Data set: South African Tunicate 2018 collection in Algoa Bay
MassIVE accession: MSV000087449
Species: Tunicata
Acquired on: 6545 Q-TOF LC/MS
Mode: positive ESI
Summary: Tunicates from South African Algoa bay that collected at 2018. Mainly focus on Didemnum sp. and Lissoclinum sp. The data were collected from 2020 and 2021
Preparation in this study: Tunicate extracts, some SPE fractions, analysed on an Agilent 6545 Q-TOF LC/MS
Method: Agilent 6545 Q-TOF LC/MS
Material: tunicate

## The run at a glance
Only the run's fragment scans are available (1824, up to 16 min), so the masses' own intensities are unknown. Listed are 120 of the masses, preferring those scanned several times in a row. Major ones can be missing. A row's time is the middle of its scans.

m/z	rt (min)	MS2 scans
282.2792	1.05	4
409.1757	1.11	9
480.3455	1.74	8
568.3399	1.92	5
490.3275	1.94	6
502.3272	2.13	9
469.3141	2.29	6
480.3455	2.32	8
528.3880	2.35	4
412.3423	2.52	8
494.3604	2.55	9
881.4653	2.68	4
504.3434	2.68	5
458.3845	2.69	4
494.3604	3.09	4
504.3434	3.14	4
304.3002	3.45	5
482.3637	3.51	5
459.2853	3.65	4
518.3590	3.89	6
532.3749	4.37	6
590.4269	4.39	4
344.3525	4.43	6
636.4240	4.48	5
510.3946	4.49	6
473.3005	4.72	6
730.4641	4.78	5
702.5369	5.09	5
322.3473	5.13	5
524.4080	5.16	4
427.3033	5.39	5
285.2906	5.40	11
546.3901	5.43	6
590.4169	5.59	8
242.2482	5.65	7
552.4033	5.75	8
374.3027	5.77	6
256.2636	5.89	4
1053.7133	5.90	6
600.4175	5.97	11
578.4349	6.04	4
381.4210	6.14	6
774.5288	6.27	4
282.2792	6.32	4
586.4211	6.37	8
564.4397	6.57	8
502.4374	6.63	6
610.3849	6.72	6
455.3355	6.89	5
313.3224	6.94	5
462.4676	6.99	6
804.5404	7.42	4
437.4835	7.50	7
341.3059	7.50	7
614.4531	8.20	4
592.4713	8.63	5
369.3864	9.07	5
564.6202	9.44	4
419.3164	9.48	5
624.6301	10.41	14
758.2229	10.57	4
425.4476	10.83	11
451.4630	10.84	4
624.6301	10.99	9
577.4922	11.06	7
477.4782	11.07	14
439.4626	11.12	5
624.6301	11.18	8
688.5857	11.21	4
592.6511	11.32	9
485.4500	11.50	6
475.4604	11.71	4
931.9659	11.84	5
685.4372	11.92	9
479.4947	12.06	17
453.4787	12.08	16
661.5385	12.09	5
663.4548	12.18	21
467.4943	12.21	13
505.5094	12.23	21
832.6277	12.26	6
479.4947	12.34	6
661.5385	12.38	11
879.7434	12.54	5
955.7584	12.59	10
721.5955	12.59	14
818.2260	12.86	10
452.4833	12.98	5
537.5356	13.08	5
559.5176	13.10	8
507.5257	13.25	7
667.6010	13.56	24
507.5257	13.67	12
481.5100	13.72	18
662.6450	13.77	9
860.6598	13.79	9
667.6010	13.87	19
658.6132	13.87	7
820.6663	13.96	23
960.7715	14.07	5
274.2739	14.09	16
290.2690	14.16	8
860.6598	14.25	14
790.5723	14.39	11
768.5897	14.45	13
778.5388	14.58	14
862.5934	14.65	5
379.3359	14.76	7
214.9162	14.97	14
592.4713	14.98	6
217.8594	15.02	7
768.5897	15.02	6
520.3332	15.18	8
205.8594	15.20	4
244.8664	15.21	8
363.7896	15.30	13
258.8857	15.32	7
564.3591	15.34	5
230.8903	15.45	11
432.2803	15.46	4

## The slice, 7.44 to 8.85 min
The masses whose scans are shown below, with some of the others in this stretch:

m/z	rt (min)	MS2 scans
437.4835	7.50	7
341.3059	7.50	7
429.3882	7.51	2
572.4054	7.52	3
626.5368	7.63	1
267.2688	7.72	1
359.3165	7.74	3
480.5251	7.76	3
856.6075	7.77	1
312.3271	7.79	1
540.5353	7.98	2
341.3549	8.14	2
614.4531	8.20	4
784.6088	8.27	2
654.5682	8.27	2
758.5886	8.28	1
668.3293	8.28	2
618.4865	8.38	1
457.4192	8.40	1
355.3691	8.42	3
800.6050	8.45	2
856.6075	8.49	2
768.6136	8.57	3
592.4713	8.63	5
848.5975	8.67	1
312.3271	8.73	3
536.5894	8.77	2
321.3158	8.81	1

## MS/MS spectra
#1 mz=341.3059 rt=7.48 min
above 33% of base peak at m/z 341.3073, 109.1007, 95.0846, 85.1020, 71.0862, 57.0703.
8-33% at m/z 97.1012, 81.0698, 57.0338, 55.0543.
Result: By mass alone: 109.1007 C8H13+, 97.1012 C7H13+, 71.0862 C5H11+, 57.0703 C4H9+, 57.0338 C3H5O+.

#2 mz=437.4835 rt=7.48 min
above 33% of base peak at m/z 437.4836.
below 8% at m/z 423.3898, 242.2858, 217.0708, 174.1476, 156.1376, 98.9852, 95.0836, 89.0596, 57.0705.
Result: By mass alone: 89.0596 C4H9O2+, 57.0705 C4H9+. Commonly read as 89.0596 (polyethylene glycol unit), though other structures fit.

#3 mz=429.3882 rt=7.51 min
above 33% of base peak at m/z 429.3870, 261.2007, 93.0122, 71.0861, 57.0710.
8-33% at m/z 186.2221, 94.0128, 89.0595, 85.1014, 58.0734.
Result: By mass alone: 89.0595 C4H9O2+, 85.1014 C6H13+, 71.0861 C5H11+. Commonly read as 89.0595 (polyethylene glycol unit), though other structures fit.

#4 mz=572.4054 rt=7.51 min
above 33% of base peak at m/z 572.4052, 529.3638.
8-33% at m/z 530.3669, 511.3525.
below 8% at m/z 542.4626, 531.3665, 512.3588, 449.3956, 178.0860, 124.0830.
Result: Assigned product ions: 529.3638 C27H55NaO6P+, 511.3525 C27H53NaO5P+, 449.3956 C27H54NaO3+, 178.0860 C10H12NO2+. Tentatively the lipid LPE O-24:1 (C29H60NO6P, [M+Na]+). (p = 0.57)

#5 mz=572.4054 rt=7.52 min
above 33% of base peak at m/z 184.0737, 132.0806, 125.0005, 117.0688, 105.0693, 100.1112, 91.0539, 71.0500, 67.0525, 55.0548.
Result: Tentatively the lipid LPE O-24:1 (C29H60NO6P, [M+Na]+). A better scan would help confirm this. (p = 0.55)

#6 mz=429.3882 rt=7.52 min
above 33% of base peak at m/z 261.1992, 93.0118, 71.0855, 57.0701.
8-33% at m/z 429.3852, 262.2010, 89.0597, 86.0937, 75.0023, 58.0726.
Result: By mass alone: 89.0597 C4H9O2+, 71.0855 C5H11+, 57.0701 C4H9+. Formula candidates: C25H53N2OS+ 0.37.

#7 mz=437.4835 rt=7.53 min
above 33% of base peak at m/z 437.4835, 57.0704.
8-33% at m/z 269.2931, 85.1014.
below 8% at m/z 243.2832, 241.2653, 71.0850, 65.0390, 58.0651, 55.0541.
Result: By mass alone: 85.1014 C6H13+, 71.0850 C5H11+, 65.0390 C5H5+, 58.0651 C3H8N+, 57.0704 C4H9+. Formula candidates: C29H61N2+ 0.30.

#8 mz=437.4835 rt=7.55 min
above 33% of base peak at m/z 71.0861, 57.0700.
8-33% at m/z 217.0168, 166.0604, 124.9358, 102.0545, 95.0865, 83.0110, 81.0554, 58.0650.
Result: By mass alone: 166.0604 C7H8N3O2+, 102.0545 C4H8NO2+, 71.0861 C5H11+, 58.0650 C3H8N+, 57.0700 C4H9+. Formula candidates: C29H61N2+ 0.09.

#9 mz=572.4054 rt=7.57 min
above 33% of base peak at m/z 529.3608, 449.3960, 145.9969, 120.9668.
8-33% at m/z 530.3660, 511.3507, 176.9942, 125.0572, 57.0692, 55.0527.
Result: Fragments: 529.3608 C27H55NaO6P+, 145.9969 C2H6NNaO3P+. Best ion formula, uncertain: C29H60NNaO6P+. (p = 0.60)

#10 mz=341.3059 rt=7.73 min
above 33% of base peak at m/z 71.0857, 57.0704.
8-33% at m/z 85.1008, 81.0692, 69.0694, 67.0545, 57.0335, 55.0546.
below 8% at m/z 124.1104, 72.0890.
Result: Assigned product ions: 71.0857 C5H11+, 67.0545 C5H7+, 57.0704 C4H9+. Ion formula C21H41O3+; adduct and structure open. (p = 1.00)

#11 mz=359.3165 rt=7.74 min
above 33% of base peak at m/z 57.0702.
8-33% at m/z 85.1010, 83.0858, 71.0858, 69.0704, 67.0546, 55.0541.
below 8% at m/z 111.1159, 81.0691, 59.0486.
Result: Assigned ions: 67.0546 C5H7+, 57.0702 C4H9+. Level 3: C21H42O4 | [M+H]+ | MG 18:0 or isomer.

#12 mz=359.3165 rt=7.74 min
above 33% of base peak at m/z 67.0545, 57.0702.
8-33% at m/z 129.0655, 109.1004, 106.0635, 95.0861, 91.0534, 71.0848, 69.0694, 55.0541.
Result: Fragment formulas: 109.1004 C8H13+, 95.0861 C7H11+, 71.0848 C5H11+, 67.0545 C5H7+, 57.0702 C4H9+, 55.0541 C4H7+. [M+H]+ of C21H42O4. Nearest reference: MG 18:0; the fit is partial.

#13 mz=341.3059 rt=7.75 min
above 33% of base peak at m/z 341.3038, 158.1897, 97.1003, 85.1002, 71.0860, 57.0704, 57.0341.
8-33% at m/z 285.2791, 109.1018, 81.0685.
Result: Fragment formulas: 97.1003 C7H13+, 71.0860 C5H11+, 57.0704 C4H9+. Ion formula C21H41O3+; adduct and structure open. (p = 0.99) Class: Glycerolipids.

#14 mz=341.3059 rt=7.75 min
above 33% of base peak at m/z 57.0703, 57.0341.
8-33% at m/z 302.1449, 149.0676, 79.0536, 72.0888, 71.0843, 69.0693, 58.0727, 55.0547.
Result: Ion formula C21H41O3+; adduct and structure open. A better scan would help confirm this. (p = 0.94)

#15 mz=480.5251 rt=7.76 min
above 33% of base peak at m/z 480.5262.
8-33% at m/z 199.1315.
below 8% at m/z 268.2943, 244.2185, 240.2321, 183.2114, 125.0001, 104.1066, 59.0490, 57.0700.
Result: By mass alone: 104.1066 C5H14NO+, 59.0490 C3H7O+, 57.0700 C4H9+. Commonly read as 104.1066 (choline), though other structures fit.

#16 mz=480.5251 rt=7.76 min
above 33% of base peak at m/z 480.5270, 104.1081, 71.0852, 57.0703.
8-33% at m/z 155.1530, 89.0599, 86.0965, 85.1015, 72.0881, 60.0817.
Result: By mass alone: 89.0599 C4H9O2+, 86.0965 C5H12N+, 85.1015 C6H13+, 71.0852 C5H11+, 57.0703 C4H9+. Commonly read as 89.0599 (polyethylene glycol unit), though other structures fit.

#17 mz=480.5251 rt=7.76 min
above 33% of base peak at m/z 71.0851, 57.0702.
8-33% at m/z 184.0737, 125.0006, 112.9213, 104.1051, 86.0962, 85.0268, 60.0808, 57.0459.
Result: By mass alone: 86.0962 C5H12N+, 71.0851 C5H11+, 60.0808 C3H10N+, 57.0702 C4H9+.

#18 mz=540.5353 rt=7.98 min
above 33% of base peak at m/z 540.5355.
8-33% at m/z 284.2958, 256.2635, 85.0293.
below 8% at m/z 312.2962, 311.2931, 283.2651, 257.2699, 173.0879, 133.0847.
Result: Fragment formulas: 284.2958 C18H38NO+, 256.2635 C16H34NO+, 85.0293 C4H5O2+. Best ion formula, uncertain: C34H70NO3+. (p = 0.89).
Candidates for C34H69NO3 [M+H]+, with the chance of each:
  2-[dodecyl(2-hydroxyethyl)amino]ethyl octadecanoate, CCCCCCCCCCCCCCCCCC(=O)OCCN(CCO)CCCCCCCCCCCC 0.05
  N-[(2S,3S,5S)-3,5-dihydroxyoctadecan-2-yl]hexadecanamide, CCCCCCCCCCCCCCCC(=O)NC(C)C(O)CC(O)CCCCCCCCCCCCC 0.04
  not listed 0.91

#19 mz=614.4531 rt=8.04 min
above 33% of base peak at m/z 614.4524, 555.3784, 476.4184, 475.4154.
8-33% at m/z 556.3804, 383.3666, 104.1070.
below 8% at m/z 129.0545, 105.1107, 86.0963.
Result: Mass differences fit C3H9N to 555.3784. Assigned product ions: 555.3784 C29H57NaO6P+, 475.4154 C31H55O3+, 104.1070 C5H14NO+. Tentatively the lipid LPC O-24:1 (C32H66NO6P, [M+Na]+). (p = 0.55)

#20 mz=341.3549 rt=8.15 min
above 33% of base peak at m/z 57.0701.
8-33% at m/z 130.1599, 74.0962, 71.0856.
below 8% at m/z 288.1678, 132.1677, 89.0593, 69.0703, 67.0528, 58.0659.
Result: Best ion formula, uncertain: C21H45N2O+. A better scan would help confirm this. (p = 0.74)

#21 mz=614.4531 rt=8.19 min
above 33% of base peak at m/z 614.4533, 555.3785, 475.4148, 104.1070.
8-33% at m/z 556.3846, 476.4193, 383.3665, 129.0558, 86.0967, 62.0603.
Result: Mass differences fit C3H9N to 555.3785. Fragment formulas: 555.3785 C29H57NaO6P+, 475.4148 C31H55O3+, 104.1070 C5H14NO+. Tentatively the lipid LPC O-24:1 (C32H66NO6P, [M+Na]+). (p = 0.54)

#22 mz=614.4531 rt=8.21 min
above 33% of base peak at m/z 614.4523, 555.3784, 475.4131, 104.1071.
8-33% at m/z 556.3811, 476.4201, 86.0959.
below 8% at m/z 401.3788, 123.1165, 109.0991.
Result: Mass differences fit C3H9N to 555.3784. Fragments: 555.3784 C29H57NaO6P+, 104.1071 C5H14NO+. Tentatively the lipid LPC O-24:1 (C32H66NO6P, [M+Na]+). (p = 0.54)

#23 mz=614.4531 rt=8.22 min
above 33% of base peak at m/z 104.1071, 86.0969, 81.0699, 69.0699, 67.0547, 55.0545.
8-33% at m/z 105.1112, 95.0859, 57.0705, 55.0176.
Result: Probably LPC O-24:1, C32H66NO6P, as [M+Na]+. Another ion of the same compound would help confirm this. (p = 0.76)

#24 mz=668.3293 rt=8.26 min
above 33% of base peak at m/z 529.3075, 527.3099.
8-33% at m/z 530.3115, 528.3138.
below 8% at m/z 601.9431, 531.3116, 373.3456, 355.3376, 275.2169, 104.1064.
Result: Mass differences fit C2H8NO4P to 527.3099. By mass alone: 104.1064 C5H14NO+.

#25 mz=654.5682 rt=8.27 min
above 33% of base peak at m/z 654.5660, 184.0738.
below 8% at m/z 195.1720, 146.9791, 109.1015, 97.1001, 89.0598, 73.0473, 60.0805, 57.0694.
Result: By mass alone: 109.1015 C8H13+, 89.0598 C4H9O2+, 60.0805 C3H10N+, 57.0694 C4H9+.

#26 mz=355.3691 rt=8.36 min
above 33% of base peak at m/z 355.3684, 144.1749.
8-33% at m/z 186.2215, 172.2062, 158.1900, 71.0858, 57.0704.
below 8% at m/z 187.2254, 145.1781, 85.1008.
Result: Fragments: 186.2215 C12H28N+, 144.1749 C9H22N+, 57.0704 C4H9+. C22H47N2O+; most likely C22H46N2O as [M+H]+. No structure assigned. (p = 1.00). Class: Organic carbonic acids and derivatives.
Candidates for C22H46N2O [M+H]+, with the chance of each:
  1-dodecyl-3-nonylurea, CCCCCCCCCCCCNC(=O)NCCCCCCCCC 0.47
  not listed 0.53

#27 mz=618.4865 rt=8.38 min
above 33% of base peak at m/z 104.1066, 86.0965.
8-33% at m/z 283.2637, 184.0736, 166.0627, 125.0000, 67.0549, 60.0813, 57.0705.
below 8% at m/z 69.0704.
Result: Fragment formulas: 104.1066 C5H14NO+, 86.0965 C5H12N+, 60.0813 C3H10N+. Tentatively the lipid LPC O-26:2 (C34H68NO6P, [M+H]+). (p = 0.63)

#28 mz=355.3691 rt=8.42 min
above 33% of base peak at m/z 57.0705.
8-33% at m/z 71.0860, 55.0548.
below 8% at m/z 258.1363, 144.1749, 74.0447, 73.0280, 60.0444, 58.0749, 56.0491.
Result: Peaks explained: 71.0860 C5H11+, 60.0444 C2H6NO+, 57.0705 C4H9+, 55.0548 C4H7+. C22H47N2O+; most likely C22H46N2O as [M+H]+. No structure assigned. (p = 0.90)

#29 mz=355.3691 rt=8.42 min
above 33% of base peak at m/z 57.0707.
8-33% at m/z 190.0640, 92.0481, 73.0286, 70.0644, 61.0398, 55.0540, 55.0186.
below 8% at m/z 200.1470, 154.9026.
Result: C22H47N2O+; most likely C22H46N2O as [M+H]+. No structure assigned. A better scan would help confirm this. (p = 0.91)

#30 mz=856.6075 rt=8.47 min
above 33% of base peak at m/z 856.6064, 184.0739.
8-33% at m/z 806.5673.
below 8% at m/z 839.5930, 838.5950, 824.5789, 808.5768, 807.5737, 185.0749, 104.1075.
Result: Best ion formula, uncertain: C45H88NNaO10P+. Another ion of the same compound would help confirm this. (p = 0.71)

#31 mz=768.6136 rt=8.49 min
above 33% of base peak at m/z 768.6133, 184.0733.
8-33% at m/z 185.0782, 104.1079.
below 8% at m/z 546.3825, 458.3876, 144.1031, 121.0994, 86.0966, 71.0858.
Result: By mass alone: 86.0966 C5H12N+, 71.0858 C5H11+.

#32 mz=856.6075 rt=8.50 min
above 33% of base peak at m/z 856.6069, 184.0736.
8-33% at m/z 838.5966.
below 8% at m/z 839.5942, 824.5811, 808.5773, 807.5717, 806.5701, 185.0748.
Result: Best ion formula, uncertain: C45H88NNaO10P+. Another ion of the same compound would help confirm this. (p = 0.74)

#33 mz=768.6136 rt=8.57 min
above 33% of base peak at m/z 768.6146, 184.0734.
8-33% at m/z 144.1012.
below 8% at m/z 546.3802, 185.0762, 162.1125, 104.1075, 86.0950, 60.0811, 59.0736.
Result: By mass alone: 162.1125 C7H16NO3+, 60.0811 C3H10N+.

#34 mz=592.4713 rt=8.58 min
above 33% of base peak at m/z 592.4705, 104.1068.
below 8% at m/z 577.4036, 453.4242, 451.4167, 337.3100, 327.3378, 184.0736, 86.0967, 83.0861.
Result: Fragments: 337.3100 C22H41O2+, 104.1068 C5H14NO+, 86.0967 C5H12N+. Lipid LPC O-24:1 (C32H66NO6P, [M+H]+); chains and positions are not fixed. (p = 0.90)

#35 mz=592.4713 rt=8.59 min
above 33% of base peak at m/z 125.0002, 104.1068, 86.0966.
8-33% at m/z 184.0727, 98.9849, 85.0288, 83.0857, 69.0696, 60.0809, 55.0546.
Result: Peaks explained: 104.1068 C5H14NO+, 86.0966 C5H12N+. Probably LPC O-24:1, C32H66NO6P, as [M+H]+. (p = 0.89)

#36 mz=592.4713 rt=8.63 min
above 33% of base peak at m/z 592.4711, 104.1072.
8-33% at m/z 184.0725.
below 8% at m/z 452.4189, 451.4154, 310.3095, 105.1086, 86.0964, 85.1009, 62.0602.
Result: Assigned ions: 451.4154 C29H55O3+, 310.3095 C20H40NO+, 104.1072 C5H14NO+, 86.0964 C5H12N+. Probably LPC O-24:1, C32H66NO6P, as [M+H]+. (p = 0.89)

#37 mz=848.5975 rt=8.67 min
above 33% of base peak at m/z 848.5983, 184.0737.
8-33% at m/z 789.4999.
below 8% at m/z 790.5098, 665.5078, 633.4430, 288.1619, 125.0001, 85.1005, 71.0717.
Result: By mass alone: 85.1005 C6H13+.

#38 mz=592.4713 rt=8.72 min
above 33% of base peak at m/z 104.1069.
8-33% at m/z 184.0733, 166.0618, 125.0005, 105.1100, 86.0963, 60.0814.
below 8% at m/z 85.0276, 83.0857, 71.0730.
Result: Fragment formulas: 125.0005 C2H6O4P+, 104.1069 C5H14NO+, 86.0963 C5H12N+, 60.0814 C3H10N+. Lipid LPC O-24:1 (C32H66NO6P, [M+H]+); chains and positions are not fixed. (p = 0.91)

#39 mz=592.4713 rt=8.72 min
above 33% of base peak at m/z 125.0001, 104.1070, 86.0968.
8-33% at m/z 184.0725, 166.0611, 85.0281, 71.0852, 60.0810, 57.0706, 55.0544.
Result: Fragment formulas: 125.0001 C2H6O4P+, 104.1070 C5H14NO+, 86.0968 C5H12N+. Probably LPC O-24:1, C32H66NO6P, as [M+H]+. (p = 0.88)

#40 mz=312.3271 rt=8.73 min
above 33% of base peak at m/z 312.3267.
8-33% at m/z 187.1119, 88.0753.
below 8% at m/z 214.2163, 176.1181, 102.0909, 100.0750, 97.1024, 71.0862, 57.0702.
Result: Assigned product ions: 214.2163 C13H28NO+, 102.0909 C5H12NO+, 100.0750 C5H10NO+, 88.0753 C4H10NO+, 71.0862 C5H11+, 57.0702 C4H9+. C20H42NO+; most likely C20H41NO as [M+H]+. No structure assigned. (p = 0.92).
Candidates for C20H41NO [M+H]+, with the chance of each:
  Icosanamide, CCCCCCCCCCCCCCCCCCCC(N)=O 0.38
  not listed 0.62

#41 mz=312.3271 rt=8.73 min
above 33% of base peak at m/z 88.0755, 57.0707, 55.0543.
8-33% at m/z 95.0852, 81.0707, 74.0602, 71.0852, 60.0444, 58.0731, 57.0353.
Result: Assigned product ions: 88.0755 C4H10NO+, 57.0707 C4H9+. Best ion formula, uncertain: C20H42NO+. (p = 0.86)

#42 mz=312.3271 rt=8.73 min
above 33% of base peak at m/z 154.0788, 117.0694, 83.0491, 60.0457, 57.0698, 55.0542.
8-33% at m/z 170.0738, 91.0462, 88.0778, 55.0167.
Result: Fragment formulas: 83.0491 C5H7O+, 57.0698 C4H9+, 55.0542 C4H7+. Best ion formula, uncertain: C20H42NO+.

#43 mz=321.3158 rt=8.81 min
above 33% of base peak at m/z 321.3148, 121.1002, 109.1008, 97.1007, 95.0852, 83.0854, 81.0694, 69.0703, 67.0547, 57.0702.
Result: Fragment formulas: 97.1007 C7H13+, 83.0854 C6H11+. Ion formula C22H41O+; adduct and structure open. (p = 1.00)

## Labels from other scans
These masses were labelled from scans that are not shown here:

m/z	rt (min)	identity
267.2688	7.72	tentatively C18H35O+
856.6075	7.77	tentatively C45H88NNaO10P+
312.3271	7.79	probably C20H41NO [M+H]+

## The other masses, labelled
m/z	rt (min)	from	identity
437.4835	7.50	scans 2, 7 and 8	unknown
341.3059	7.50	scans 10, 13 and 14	C21H41O3+
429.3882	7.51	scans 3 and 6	unknown
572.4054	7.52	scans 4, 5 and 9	tentatively LPE O-24:1, C29H60NO6P [M+Na]+
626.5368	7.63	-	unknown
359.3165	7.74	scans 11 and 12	tentatively MG 18:0 or an isomer, C21H42O4 [M+H]+
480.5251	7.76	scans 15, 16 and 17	unknown
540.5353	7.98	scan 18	tentatively C34H70NO3+
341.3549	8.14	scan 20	tentatively C21H45N2O+
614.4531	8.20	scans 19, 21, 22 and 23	likely LPC O-24:1, C32H66NO6P [M+Na]+
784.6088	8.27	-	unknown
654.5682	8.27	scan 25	unknown
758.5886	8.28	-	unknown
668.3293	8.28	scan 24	unknown
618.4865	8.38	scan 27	tentatively LPC O-26:2, C34H68NO6P [M+H]+
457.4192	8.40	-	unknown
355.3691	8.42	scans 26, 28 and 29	probably C22H46N2O [M+H]+
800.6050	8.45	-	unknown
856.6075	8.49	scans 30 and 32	tentatively C45H88NNaO10P+
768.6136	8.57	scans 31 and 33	unknown
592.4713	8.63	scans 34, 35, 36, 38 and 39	LPC O-24:1, C32H66NO6P [M+H]+
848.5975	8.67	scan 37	unknown
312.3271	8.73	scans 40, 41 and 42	probably C20H41NO [M+H]+
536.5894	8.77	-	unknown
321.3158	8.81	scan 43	C22H41O+